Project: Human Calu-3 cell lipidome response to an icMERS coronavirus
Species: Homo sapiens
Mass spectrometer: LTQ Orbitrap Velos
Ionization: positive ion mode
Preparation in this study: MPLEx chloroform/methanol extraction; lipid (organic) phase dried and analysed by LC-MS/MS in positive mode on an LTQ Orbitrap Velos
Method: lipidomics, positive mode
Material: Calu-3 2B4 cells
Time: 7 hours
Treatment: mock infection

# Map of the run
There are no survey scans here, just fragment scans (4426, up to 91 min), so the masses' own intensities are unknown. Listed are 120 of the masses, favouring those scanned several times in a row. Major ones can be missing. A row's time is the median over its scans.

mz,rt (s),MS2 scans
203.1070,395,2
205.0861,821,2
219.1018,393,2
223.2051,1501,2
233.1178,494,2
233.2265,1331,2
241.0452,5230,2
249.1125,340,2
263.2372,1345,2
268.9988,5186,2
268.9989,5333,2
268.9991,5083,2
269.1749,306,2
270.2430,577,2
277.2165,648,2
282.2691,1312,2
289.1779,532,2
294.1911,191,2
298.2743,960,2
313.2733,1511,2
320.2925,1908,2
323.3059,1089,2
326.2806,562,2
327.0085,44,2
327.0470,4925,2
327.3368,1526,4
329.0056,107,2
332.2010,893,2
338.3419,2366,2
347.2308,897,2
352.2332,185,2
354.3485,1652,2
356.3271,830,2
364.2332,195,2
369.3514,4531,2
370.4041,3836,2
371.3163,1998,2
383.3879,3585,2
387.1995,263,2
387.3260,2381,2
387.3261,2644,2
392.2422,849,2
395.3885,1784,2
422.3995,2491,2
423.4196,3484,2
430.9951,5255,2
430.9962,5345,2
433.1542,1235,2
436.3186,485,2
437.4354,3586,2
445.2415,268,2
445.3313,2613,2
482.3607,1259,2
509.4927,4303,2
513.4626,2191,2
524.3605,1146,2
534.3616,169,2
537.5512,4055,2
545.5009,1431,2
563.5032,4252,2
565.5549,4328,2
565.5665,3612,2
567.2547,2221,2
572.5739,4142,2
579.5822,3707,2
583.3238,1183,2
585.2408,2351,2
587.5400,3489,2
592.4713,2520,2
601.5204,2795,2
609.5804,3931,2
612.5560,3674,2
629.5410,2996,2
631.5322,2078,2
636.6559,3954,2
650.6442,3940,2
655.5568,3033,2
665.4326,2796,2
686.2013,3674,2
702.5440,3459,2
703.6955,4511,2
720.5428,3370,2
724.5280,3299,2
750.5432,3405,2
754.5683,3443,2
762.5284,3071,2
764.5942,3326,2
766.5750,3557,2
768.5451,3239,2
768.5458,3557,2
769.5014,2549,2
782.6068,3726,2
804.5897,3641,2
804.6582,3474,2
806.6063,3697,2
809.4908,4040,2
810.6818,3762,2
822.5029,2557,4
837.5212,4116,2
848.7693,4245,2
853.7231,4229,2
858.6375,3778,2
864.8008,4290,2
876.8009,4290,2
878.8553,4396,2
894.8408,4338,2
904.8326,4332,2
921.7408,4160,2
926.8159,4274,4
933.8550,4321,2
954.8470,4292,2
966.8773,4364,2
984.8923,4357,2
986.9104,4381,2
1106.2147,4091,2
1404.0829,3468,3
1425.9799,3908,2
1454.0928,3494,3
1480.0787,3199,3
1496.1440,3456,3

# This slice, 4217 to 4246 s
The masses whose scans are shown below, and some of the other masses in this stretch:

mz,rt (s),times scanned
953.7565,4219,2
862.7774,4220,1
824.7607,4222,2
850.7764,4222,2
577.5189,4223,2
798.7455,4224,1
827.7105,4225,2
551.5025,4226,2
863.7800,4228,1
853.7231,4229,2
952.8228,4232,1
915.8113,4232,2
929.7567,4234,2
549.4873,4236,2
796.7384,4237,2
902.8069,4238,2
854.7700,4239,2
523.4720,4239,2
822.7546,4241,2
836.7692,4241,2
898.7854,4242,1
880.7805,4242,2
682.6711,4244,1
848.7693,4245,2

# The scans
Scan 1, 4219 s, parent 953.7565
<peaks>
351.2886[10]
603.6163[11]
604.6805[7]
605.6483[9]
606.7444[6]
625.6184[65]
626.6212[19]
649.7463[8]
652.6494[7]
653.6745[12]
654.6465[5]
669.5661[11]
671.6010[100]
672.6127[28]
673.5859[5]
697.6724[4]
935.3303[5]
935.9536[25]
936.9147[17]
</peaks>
The ion is C61H102NaO6+. This scan alone may not settle the call.

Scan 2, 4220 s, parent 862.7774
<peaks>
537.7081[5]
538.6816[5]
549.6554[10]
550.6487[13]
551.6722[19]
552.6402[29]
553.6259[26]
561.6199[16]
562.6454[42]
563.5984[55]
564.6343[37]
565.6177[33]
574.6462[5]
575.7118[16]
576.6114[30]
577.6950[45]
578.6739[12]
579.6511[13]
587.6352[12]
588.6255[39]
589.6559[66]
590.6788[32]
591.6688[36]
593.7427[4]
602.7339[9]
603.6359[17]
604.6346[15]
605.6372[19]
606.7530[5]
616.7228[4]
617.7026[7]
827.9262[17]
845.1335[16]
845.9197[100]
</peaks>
Ion formula probably C54H102NO6+. What was isolated is the M+2 isotope of that ion.

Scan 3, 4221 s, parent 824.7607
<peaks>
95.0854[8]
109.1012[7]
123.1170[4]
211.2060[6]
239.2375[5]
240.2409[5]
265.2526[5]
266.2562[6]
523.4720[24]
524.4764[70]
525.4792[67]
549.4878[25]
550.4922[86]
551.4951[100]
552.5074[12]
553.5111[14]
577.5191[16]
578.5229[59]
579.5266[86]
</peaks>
Ion formula probably C51H100NO6+. What was isolated is the M+2 isotope of that ion.

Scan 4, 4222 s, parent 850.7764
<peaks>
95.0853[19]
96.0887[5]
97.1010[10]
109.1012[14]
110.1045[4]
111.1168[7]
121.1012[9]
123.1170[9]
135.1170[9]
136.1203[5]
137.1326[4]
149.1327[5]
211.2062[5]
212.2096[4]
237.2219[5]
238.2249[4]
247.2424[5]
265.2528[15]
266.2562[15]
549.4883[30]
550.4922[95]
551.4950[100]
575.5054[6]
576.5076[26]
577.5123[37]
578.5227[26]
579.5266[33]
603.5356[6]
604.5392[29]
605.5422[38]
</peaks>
Ion formula probably C53H102NO6+. What was isolated is the M+2 isotope of that ion.

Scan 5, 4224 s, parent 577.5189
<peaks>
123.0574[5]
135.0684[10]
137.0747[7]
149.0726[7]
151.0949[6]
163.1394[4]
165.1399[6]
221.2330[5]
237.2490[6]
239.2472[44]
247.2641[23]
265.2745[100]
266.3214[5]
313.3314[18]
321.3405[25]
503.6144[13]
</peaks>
Ion formula probably C37H69O4+. This scan alone may not settle the call.

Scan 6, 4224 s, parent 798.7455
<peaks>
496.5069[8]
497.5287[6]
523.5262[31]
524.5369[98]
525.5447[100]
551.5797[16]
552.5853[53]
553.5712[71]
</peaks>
Ion formula probably C49H98NO6+. What was isolated is the M+2 isotope of that ion.

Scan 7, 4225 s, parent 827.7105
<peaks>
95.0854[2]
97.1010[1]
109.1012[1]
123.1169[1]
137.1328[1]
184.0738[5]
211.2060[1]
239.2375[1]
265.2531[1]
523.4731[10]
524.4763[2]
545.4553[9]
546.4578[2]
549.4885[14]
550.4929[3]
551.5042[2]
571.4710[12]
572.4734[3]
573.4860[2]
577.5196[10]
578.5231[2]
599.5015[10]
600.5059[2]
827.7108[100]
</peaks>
Small ions: 123.1169 C9H15+, 109.1012 C8H13+, 97.1010 C7H13+, 95.0854 C7H11+. No formula scored well. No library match.

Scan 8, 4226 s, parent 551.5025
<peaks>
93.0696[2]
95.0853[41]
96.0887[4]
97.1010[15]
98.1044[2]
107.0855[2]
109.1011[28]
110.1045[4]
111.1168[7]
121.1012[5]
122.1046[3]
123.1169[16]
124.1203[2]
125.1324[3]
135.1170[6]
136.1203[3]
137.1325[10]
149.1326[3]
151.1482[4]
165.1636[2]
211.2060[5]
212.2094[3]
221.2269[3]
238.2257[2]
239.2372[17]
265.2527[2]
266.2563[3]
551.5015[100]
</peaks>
Ion formula probably C35H67O4+. This scan alone may not settle the call. Estimated probability 0.80.
Fragment ions: 551.5015 = C35H67O4+ (precursor) | 265.2527 = C18H33O+ | 239.2372 = C16H31O+ | 221.2269 = C16H29+ | 211.2060 = C14H27O+ | 165.1636 = C12H21+ | 151.1482 = C11H19+ | 149.1326 = C11H17+ | 137.1325 = C10H17+ | 135.1170 = C10H15+ | 125.1324 = C9H17+ | 123.1169 = C9H15+ | 121.1012 = C9H13+ | 111.1168 = C8H15+ | 109.1011 = C8H13+ | 107.0855 = C8H11+ | 97.1010 = C7H13+ | 95.0853 = C7H11+ | 93.0696 = C7H9+

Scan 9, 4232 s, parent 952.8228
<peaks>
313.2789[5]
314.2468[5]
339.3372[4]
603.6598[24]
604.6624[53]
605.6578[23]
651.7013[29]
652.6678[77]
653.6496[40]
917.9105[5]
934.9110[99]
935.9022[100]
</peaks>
Ion formula probably C61H108NO6+. What was isolated is the M+2 isotope of that ion.

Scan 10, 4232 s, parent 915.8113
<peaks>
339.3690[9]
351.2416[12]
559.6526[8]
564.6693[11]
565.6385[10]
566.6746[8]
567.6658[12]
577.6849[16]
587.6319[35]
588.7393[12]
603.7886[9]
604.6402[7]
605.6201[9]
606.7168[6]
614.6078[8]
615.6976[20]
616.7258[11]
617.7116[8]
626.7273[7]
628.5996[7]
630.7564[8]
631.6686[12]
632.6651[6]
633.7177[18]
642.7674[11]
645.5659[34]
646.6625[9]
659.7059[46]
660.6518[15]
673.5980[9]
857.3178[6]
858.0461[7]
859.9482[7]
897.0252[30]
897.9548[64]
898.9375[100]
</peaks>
Ion formula probably C57H107N2O6+. This ion alone may not settle the call.

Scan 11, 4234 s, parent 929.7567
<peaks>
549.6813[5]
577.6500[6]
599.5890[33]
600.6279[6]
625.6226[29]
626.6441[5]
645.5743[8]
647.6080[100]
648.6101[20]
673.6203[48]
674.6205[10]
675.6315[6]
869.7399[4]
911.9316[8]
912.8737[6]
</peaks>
The ion is C59H102NaO6+. This scan alone may not settle the call.

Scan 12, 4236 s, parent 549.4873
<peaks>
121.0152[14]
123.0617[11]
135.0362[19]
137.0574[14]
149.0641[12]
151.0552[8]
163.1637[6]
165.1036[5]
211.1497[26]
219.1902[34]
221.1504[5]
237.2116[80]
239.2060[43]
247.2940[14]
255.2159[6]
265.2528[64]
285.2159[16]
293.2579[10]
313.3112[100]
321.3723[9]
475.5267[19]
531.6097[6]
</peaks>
Ion formula probably C35H65O4+.

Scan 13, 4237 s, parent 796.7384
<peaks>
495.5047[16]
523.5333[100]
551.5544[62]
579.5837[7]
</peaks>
The ion is C49H98NO6+. This scan alone may not settle the call. Estimated probability 0.94.

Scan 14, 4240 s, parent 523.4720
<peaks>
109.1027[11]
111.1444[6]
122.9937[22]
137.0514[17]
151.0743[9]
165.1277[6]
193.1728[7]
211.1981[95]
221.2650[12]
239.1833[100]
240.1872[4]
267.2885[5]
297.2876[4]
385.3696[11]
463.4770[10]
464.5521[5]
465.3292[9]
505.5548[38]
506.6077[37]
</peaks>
The ion is C33H63O4+. This scan alone may not settle the call.

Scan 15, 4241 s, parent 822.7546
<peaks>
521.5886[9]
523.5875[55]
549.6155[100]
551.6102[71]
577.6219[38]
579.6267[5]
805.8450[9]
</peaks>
Ion formula probably C51H100NO6+. This scan alone may not settle the call.

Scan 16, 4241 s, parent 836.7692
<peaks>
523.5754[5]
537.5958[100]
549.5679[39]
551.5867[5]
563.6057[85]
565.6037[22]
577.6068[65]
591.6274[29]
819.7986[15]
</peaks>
The ion is C52H102NO6+. This scan alone may not settle the call.

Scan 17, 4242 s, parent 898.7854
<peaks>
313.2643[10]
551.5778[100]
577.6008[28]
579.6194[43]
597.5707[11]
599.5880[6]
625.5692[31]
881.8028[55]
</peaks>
Ion formula probably C57H104NO6+.

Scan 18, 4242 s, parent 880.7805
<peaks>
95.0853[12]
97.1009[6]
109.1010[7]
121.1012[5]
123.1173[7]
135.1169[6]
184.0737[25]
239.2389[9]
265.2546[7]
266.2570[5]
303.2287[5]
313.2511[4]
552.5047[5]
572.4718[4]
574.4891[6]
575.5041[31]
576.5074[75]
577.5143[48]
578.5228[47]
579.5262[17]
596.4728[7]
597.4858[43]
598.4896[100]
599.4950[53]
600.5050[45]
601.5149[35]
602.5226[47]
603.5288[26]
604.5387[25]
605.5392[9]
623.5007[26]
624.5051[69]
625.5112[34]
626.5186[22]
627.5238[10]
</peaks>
Small ions: 135.1169 C10H15+, 123.1173 C9H15+, 121.1012 C9H13+, 109.1010 C8H13+, 97.1009 C7H13+, 95.0853 C7H11+. No formula scored well. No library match.

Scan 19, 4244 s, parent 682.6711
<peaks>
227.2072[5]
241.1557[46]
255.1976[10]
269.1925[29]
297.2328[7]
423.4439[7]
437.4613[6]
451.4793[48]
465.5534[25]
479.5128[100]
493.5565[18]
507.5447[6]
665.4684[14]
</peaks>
Ion formula probably C43H88NO4+. This scan alone may not settle the call. Much of the strong signal is not assigned to this ion.

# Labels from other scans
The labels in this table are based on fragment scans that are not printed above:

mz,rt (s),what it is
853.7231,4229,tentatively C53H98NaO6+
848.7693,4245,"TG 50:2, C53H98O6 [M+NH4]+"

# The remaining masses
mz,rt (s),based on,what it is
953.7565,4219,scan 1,probably C61H102NaO6+
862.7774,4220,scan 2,perhaps an isotope peak of C54H102NO6+
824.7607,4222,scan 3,perhaps an isotope peak of C51H100NO6+
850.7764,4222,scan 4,perhaps an isotope peak of C53H102NO6+
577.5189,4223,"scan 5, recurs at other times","tentatively C37H69O4+ (perhaps background, or a peak's tail)"
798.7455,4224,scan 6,perhaps an isotope peak of C49H98NO6+
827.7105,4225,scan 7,not assigned
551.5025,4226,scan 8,tentatively C35H67O4+
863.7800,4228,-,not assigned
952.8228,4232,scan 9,perhaps an isotope peak of C61H108NO6+
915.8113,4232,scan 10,tentatively C57H107N2O6+
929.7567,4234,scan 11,probably C59H102NaO6+
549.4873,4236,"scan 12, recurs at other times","tentatively C35H65O4+ (perhaps background, or a peak's tail)"
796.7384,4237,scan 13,probably C49H98NO6+
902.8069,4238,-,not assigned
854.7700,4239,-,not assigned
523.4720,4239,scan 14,probably C33H63O4+
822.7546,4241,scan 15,tentatively C51H100NO6+
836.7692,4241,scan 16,probably C52H102NO6+
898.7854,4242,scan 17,tentatively C57H104NO6+
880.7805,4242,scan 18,not assigned
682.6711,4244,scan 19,tentatively C43H88NO4+ (the spectrum may be mixed)